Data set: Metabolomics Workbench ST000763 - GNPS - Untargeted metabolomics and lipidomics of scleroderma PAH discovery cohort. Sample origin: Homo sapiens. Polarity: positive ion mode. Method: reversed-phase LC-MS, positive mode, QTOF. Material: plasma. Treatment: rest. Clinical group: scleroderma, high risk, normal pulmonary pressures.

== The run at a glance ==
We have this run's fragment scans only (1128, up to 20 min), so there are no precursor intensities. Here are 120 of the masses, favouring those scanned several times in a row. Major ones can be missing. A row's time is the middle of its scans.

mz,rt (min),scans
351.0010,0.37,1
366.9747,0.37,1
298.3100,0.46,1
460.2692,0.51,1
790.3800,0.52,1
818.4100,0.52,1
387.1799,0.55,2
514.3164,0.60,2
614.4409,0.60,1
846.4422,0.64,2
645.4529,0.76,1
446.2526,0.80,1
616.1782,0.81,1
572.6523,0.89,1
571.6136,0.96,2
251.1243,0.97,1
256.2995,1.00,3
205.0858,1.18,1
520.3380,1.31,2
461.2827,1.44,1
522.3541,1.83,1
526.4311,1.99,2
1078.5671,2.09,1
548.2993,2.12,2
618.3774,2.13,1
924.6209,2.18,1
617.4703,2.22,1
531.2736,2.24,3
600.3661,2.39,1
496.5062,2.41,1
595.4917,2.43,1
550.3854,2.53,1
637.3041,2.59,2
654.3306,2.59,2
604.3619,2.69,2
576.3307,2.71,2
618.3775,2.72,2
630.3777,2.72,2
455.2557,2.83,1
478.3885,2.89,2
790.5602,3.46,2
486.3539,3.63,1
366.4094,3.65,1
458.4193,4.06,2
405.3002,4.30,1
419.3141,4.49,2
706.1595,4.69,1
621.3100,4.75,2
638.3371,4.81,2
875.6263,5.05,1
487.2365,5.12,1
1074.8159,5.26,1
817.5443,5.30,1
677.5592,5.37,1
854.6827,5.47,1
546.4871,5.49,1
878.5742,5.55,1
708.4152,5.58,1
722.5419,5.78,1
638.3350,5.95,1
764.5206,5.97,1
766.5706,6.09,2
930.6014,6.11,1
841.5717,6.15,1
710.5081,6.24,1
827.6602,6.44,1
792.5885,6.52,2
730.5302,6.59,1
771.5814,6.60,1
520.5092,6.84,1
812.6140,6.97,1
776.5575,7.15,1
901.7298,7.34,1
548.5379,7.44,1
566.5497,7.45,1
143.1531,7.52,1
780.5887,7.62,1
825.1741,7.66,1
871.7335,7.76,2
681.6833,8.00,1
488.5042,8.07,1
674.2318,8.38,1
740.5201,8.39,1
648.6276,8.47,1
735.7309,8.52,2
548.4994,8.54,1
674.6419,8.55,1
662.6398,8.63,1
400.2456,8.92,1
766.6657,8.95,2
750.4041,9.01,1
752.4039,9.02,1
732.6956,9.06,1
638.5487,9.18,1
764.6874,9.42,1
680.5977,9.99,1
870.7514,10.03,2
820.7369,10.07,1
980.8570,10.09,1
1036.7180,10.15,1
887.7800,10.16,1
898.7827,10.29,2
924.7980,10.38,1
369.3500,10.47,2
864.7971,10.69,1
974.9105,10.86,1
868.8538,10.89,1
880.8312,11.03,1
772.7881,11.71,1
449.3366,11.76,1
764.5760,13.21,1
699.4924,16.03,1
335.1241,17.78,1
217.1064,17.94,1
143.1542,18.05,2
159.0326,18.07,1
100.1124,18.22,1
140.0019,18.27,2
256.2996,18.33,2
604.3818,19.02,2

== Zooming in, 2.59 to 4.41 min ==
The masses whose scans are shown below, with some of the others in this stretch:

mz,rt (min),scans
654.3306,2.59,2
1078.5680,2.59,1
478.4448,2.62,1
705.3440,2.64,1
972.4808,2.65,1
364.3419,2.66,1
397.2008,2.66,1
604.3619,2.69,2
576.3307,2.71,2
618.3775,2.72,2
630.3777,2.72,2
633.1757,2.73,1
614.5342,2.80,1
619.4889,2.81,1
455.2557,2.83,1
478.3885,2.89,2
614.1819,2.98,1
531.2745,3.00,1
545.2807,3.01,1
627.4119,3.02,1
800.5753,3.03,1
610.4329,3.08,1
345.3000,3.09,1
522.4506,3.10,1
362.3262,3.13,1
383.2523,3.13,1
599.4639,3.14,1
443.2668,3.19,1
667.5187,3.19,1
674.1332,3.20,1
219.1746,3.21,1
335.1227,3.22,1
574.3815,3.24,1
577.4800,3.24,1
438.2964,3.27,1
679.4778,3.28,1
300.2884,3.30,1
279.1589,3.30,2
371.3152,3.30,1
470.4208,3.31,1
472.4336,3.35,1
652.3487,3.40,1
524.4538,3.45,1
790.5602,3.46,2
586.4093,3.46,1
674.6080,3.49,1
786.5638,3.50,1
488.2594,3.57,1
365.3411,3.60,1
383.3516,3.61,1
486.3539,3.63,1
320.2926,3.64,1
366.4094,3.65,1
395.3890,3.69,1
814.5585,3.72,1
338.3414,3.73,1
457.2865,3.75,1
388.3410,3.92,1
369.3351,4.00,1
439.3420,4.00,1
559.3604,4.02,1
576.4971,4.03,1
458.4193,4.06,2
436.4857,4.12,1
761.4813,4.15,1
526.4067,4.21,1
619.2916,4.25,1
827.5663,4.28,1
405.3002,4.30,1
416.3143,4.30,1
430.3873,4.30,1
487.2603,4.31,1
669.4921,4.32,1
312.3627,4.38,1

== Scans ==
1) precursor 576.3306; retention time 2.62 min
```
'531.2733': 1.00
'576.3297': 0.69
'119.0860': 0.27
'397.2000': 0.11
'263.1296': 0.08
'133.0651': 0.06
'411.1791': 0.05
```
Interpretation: Formula candidates: C35H46NO6+, score 0.45; C28H51NO9P+, score 0.19. Precursor loses C2H7N to 531.2733. By mass alone: 119.0860 C9H11+.

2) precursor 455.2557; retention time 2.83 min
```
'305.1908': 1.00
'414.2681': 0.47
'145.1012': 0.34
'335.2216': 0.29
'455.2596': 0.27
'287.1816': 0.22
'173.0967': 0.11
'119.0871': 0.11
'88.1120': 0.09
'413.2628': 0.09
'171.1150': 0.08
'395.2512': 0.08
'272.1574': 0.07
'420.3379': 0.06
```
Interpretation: By mass alone: 145.1012 C11H13+, 88.1120 C5H14N+.

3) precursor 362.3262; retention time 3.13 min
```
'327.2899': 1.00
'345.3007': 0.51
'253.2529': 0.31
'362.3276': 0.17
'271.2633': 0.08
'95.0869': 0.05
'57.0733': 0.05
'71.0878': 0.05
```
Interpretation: Likely the lipid MG 17:0 (C20H40O4, [M+NH4]+).
Assigned peaks:
362.3276 C20H44NO4+ (precursor)
345.3007 C20H41O4+ (NH3 lost)
327.2899 C20H39O3+ (H2O + NH3 lost)
271.2633 C17H35O2+ (C3H9NO2 lost)
253.2529 C17H33O+

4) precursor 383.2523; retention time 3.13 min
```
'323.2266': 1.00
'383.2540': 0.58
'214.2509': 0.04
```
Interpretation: Tentative composition C20H40KO4+. This ion alone may not settle the call.

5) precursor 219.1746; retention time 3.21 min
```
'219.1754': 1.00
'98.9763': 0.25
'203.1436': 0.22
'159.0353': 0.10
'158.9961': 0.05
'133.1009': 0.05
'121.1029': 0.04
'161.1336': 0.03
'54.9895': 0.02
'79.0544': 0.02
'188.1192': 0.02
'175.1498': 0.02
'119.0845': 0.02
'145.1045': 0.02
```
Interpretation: By mass alone: 161.1336 C12H17+, 133.1009 C10H13+, 79.0544 C6H7+.

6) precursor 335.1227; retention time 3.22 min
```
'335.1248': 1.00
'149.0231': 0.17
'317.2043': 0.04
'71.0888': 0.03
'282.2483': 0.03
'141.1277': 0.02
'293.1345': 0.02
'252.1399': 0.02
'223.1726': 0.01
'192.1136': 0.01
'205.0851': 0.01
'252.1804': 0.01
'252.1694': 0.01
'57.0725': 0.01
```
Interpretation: [M+Na]+ of C19H20O4; a weak lead is Benzyl butyl phthalate, CCCCOC(=O)c1ccccc1C(=O)OCc1ccccc1 or something close to it. This ion alone may not settle the call.
Assigned peaks:
335.1248 C19H20NaO4+ (precursor)
149.0231 C8H5O3+

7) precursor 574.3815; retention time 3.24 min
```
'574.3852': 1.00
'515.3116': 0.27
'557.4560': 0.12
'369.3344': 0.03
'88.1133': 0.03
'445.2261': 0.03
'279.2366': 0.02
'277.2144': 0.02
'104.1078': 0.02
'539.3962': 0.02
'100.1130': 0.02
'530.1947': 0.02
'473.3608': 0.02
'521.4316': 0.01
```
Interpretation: Ion C28H58NNaO7P+, likely [M+Na]+ of C28H58NO7P; structure open. Class: Glycerophospholipids.
Assigned peaks:
574.3852 C28H58NNaO7P+ (precursor)
515.3116 C25H49NaO7P+ (C3H9N lost)
277.2144 C16H30NaO2+
104.1078 C5H14NO+
100.1130 C6H14N+
88.1133 C5H14N+

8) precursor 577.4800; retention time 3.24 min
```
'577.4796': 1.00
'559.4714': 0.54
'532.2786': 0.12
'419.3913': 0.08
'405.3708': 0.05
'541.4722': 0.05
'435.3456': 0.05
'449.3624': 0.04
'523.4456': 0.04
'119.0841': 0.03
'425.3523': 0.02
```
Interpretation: Tentative composition C36H65O5+.
Possible structures for C36H64O5 [M+H]+ (probability):
CC1CC(C)(C)C2CCC3(C)C(CCC4C5(C)CCC(C(C)C(O)CC(O)C(O)C(O)CO)C5CCC43C)C2(C)C1 0.15
CCCCCCC=CCCCCCCCCOC(=O)CCCC=CCC1C(O)CC(O)C1C=CC(O)CCCCC 0.09
COCC(O)CC1CCCC(C2CCC(C)C3C(O)C4C(C)C5(C)C(O)C(C(C)O)C(C)CC5(C)CC4(C)CC23)C1 0.06
CCCCCCCCCCCCOC(=O)CCC(C)C1CCC2C3C(O)CC4CC(O)CCC4(C)C3CC(O)C12C 0.04
something else 0.66
Assigned peaks:
577.4796 C36H65O5+ (precursor)
559.4714 C36H63O4+ (H2O lost)
449.3624 C28H49O4+
435.3456 C27H47O4+
419.3913 C28H51O2+

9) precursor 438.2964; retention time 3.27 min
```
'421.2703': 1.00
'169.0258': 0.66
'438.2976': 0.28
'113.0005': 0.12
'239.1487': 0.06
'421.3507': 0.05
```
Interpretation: Formula candidates: C21H45NO6P+, score 0.79; C26H41NNaO3+, score 0.09. Under C21H45NO6P+: assigned ions: 421.2703 C21H42O6P+, 169.0258 C4H10O5P+, 113.0005 CH6O4P+. Precursor loses NH3 to 421.2703.

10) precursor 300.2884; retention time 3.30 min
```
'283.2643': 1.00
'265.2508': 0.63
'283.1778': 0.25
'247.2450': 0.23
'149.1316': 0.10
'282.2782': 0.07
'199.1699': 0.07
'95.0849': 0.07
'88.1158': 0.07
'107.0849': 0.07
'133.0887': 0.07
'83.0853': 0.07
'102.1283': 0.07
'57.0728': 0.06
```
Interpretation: The ion is C18H38NO2+. A better scan would help confirm this.

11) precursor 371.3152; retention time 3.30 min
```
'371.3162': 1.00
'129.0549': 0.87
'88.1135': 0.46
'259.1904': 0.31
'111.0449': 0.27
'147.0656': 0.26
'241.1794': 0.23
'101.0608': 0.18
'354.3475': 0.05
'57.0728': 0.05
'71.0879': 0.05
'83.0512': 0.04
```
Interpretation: Tentatively Di(2-ethylhexyl) adipate, CCCCC(CC)COC(=O)CCCCC(=O)OCC(CC)CCCC (C22H42O4, [M+H]+). Class: Fatty Acyls.
Possible structures for C22H42O4 [M+H]+ (probability):
Di(2-ethylhexyl) adipate, CCCCC(CC)COC(=O)CCCCC(=O)OCC(CC)CCCC 0.56
Dioctyl adipate, CCCCCCCCOC(=O)CCCCC(=O)OCCCCCCCC 0.12
bis(6-methylheptyl) hexanedioate, CC(C)CCCCCOC(=O)CCCCC(=O)OCCCCCC(C)C 0.04
something else 0.28
Assigned peaks:
371.3162 C22H43O4+ (precursor)
259.1904 C14H27O4+
241.1794 C14H25O3+
147.0656 C6H11O4+
129.0549 C6H9O3+
111.0449 C6H7O2+
101.0608 C5H9O2+

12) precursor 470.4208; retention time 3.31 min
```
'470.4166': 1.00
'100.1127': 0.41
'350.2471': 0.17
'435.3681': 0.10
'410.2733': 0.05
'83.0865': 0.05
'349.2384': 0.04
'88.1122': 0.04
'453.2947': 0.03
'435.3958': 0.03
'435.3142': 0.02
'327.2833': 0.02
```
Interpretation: By mass alone: 100.1127 C6H14N+, 88.1122 C5H14N+, 83.0865 C6H11+.

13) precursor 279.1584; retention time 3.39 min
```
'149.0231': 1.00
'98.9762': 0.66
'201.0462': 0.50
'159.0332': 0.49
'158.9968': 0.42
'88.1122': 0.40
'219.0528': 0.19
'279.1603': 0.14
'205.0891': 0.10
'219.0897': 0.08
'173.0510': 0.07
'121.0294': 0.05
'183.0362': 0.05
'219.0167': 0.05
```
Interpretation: Likely calcium adduct ion: CaC10H27N2O4+.

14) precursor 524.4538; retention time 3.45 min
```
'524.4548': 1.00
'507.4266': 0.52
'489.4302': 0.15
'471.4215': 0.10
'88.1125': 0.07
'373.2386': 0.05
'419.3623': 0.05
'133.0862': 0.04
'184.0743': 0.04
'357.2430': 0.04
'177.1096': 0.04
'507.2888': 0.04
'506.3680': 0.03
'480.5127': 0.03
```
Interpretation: Ion C28H62NO7+, likely [M+NH4]+ of C28H58O7; structure open. A better scan would help confirm this.
Possible structures for C28H58O7 [M+NH4]+ (probability):
CCCCCCCCCCCCCCCCOCCOCCOCCOCCOCCOCCO 0.43
something else 0.57
Assigned peaks:
524.4548 C28H62NO7+ (precursor)
507.4266 C28H59O7+ (NH3 lost)

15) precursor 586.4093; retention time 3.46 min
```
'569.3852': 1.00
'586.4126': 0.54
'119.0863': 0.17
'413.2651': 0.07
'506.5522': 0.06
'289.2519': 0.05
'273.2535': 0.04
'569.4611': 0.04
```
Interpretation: Formula candidates: C32H58N3NaO3P+, score 0.17. Precursor loses NH3 to 569.3852. By mass alone: 119.0863 C9H11+.

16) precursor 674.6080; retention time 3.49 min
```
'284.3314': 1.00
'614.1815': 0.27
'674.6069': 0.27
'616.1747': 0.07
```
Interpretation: Formula candidates: C43H80NO4+, score 0.20.

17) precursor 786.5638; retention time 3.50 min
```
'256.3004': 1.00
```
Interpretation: Tentative composition C43H81NO9P+.
Assigned peaks:
256.3004 C17H38N+

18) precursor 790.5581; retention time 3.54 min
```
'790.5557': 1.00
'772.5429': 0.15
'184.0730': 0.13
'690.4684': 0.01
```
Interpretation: Tentative composition C42H81NO10P+.

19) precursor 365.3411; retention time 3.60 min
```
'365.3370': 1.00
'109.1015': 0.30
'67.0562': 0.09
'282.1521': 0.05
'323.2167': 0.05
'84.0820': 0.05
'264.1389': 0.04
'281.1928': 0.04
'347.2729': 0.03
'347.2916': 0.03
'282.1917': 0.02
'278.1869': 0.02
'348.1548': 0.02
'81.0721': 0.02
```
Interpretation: By mass alone: 109.1015 C8H13+, 84.0820 C5H10N+.

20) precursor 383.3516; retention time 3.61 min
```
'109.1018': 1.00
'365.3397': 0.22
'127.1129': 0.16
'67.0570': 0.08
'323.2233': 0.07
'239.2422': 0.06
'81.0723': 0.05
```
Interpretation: The ion is C24H47O3+.
Assigned peaks:
127.1129 C8H15O+
109.1018 C8H13+

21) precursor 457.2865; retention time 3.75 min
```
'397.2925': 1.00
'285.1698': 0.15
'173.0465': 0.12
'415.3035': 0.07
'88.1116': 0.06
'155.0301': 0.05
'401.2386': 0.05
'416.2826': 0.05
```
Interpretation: Tentative composition C28H42O3P+. A better scan would help confirm this. Much of the strong signal is not assigned to this ion.

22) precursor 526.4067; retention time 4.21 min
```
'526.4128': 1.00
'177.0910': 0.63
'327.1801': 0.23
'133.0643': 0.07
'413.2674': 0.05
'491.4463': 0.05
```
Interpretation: Formula candidates: C30H56NO6+, score 0.16.

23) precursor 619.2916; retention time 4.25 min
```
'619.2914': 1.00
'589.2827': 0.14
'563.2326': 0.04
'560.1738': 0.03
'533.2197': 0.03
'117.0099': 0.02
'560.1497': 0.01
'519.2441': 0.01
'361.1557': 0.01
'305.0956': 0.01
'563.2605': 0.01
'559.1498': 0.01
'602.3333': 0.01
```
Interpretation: Precursor loses CH2O to 589.2827, C4H8 to 563.2326.

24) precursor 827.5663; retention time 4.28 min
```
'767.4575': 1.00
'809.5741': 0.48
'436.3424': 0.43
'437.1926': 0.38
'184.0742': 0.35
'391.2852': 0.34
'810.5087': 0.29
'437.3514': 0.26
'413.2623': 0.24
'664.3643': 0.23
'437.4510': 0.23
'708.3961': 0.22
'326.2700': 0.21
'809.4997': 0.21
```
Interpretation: Unassigned.

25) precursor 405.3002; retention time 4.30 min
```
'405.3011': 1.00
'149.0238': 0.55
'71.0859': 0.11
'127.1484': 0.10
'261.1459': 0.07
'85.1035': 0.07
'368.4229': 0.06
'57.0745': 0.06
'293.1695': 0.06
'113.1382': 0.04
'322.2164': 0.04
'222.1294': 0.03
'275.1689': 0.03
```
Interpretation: Ion C25H41O4+, likely [M+H]+ of C25H40O4; structure open. Class: Benzene and substituted derivatives. A better scan would help confirm this.
Possible structures for C25H40O4 [M+H]+ (probability):
CC(C)CCCCCCOC(=O)c1ccccc1C(=O)OCCCCCC(C)C 0.12
2-O-nonyl 1-O-octyl benzene-1,2-dicarboxylate, CCCCCCCCCOC(=O)c1ccccc1C(=O)OCCCCCCCC 0.05
2-O-nonan-2-yl 1-O-octyl benzene-1,2-dicarboxylate, CCCCCCCCOC(=O)c1ccccc1C(=O)OC(C)CCCCCCC 0.04
2-O-(6-methylheptyl) 1-O-nonyl benzene-1,2-dicarboxylate, CCCCCCCCCOC(=O)c1ccccc1C(=O)OCCCCCC(C)C 0.04
something else 0.75
Assigned peaks:
405.3011 C25H41O4+ (precursor)
149.0238 C8H5O3+
127.1484 C9H19+
71.0859 C5H11+

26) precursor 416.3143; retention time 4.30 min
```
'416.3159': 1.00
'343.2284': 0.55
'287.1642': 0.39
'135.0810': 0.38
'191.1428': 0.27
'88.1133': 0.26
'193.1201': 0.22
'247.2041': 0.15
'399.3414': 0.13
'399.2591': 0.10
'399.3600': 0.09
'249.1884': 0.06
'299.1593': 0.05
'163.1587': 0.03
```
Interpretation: The ion is C26H42NO3+. A better scan would help confirm this.
Assigned peaks:
416.3159 C26H42NO3+ (precursor)
343.2284 C22H31O3+ (C4H11N lost)
287.1642 C18H23O3+
191.1428 C13H19O+
135.0810 C9H11O+
88.1133 C5H14N+

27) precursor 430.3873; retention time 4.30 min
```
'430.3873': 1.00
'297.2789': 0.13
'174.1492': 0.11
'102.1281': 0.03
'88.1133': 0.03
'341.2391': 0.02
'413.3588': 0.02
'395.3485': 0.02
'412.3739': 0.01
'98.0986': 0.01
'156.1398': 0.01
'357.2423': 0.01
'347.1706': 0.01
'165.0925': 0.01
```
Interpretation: Tentative composition C25H52NO4+. A better scan would help confirm this.
Assigned peaks:
430.3873 C25H52NO4+ (precursor)
297.2789 C19H37O2+
174.1492 C9H20NO2+
102.1281 C6H16N+
88.1133 C5H14N+

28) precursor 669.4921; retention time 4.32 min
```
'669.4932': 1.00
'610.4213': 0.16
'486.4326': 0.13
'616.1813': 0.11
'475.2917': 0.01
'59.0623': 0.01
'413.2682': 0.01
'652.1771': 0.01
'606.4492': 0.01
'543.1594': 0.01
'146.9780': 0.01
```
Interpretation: A weak lead: SM 30:1;O2, C35H71N2O6P, [M+Na]+.
Assigned peaks:
669.4932 C35H71N2NaO6P+ (precursor)
610.4213 C32H62NNaO6P+ (C3H9N lost)
486.4326 C32H56NO2+

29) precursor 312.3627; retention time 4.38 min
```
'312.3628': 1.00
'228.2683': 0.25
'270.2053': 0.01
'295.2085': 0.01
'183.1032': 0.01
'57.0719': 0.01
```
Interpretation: Tentative composition C21H46N+. Class: Organonitrogen compounds.
Assigned peaks:
312.3628 C21H46N+ (precursor)
228.2683 C15H34N+ (C6H12 lost)

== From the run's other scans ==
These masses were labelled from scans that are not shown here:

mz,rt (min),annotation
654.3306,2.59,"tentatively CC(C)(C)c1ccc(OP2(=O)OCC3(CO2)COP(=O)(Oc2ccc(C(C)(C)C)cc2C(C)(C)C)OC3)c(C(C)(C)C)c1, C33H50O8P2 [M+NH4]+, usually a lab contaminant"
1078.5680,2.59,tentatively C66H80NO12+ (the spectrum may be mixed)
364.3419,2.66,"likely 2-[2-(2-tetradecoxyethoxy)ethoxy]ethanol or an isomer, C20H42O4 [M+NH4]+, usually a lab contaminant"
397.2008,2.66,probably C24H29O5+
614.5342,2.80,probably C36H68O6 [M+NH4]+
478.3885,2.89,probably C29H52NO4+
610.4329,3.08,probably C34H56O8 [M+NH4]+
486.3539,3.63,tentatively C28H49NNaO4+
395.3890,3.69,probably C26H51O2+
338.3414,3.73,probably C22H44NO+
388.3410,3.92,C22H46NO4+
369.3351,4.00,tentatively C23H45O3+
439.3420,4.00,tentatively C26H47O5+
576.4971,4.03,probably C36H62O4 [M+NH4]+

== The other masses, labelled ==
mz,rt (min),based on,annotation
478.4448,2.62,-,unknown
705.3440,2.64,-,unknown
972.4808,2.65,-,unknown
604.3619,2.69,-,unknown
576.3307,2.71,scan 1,unknown
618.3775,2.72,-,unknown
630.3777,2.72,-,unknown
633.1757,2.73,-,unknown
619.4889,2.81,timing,probably [M+Na]+ of the molecule that gives 614.5342 (C36H68O6)
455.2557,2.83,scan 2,unknown
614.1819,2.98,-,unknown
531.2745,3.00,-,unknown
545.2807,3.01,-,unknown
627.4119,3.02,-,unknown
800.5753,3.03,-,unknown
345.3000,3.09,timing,probably [M+H]+ of the molecule that gives 362.3262 (likely MG 17:0)
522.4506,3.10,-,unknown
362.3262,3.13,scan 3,"likely MG 17:0, C20H40O4 [M+NH4]+"
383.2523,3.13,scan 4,tentatively C20H40KO4+
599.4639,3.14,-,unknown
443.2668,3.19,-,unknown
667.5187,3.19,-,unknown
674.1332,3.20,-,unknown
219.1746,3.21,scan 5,unknown
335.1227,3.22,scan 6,"tentatively Benzyl butyl phthalate or an isomer, C19H20O4 [M+Na]+, usually a lab contaminant"
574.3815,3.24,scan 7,probably C28H58NO7P [M+Na]+
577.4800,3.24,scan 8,tentatively C36H65O5+
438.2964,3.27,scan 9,unknown
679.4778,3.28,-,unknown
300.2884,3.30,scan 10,probably C18H38NO2+
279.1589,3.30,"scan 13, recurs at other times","probably a calcium adduct ion (perhaps background, or a peak's tail)"
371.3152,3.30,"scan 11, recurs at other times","tentatively Di(2-ethylhexyl) adipate, C22H42O4 [M+H]+, usually a lab contaminant (perhaps background, or a peak's tail)"
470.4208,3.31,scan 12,unknown
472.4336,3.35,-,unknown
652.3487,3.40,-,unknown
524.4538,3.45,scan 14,probably C28H58O7 [M+NH4]+
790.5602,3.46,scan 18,tentatively C42H81NO10P+
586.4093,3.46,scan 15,unknown
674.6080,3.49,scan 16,unknown
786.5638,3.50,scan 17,tentatively C43H81NO9P+
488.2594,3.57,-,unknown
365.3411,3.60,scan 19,unknown
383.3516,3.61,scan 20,C24H47O3+
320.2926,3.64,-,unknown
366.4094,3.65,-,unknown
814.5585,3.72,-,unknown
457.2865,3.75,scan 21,tentatively C28H42O3P+ (the spectrum may be mixed)
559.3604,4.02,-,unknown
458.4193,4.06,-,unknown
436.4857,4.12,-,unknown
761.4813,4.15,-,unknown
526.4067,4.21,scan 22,unknown
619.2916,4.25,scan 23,unknown
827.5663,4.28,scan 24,unknown
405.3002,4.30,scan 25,probably C25H40O4 [M+H]+
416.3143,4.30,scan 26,probably C26H42NO3+
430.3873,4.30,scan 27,tentatively C25H52NO4+
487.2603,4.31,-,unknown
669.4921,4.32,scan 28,"tentatively SM 30:1;O2, C35H71N2O6P [M+Na]+"
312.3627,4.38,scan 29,tentatively C21H46N+

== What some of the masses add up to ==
- At 2.80 min, 2 masses probably come from one molecule, C36H68O6: 614.5342 [M+NH4]+ and 619.4889 [M+Na]+.
- At 3.13 min, 2 masses probably come from one molecule, likely MG 17:0 (C20H40O4): 362.3262 [M+NH4]+ and 345.3000 [M+H]+.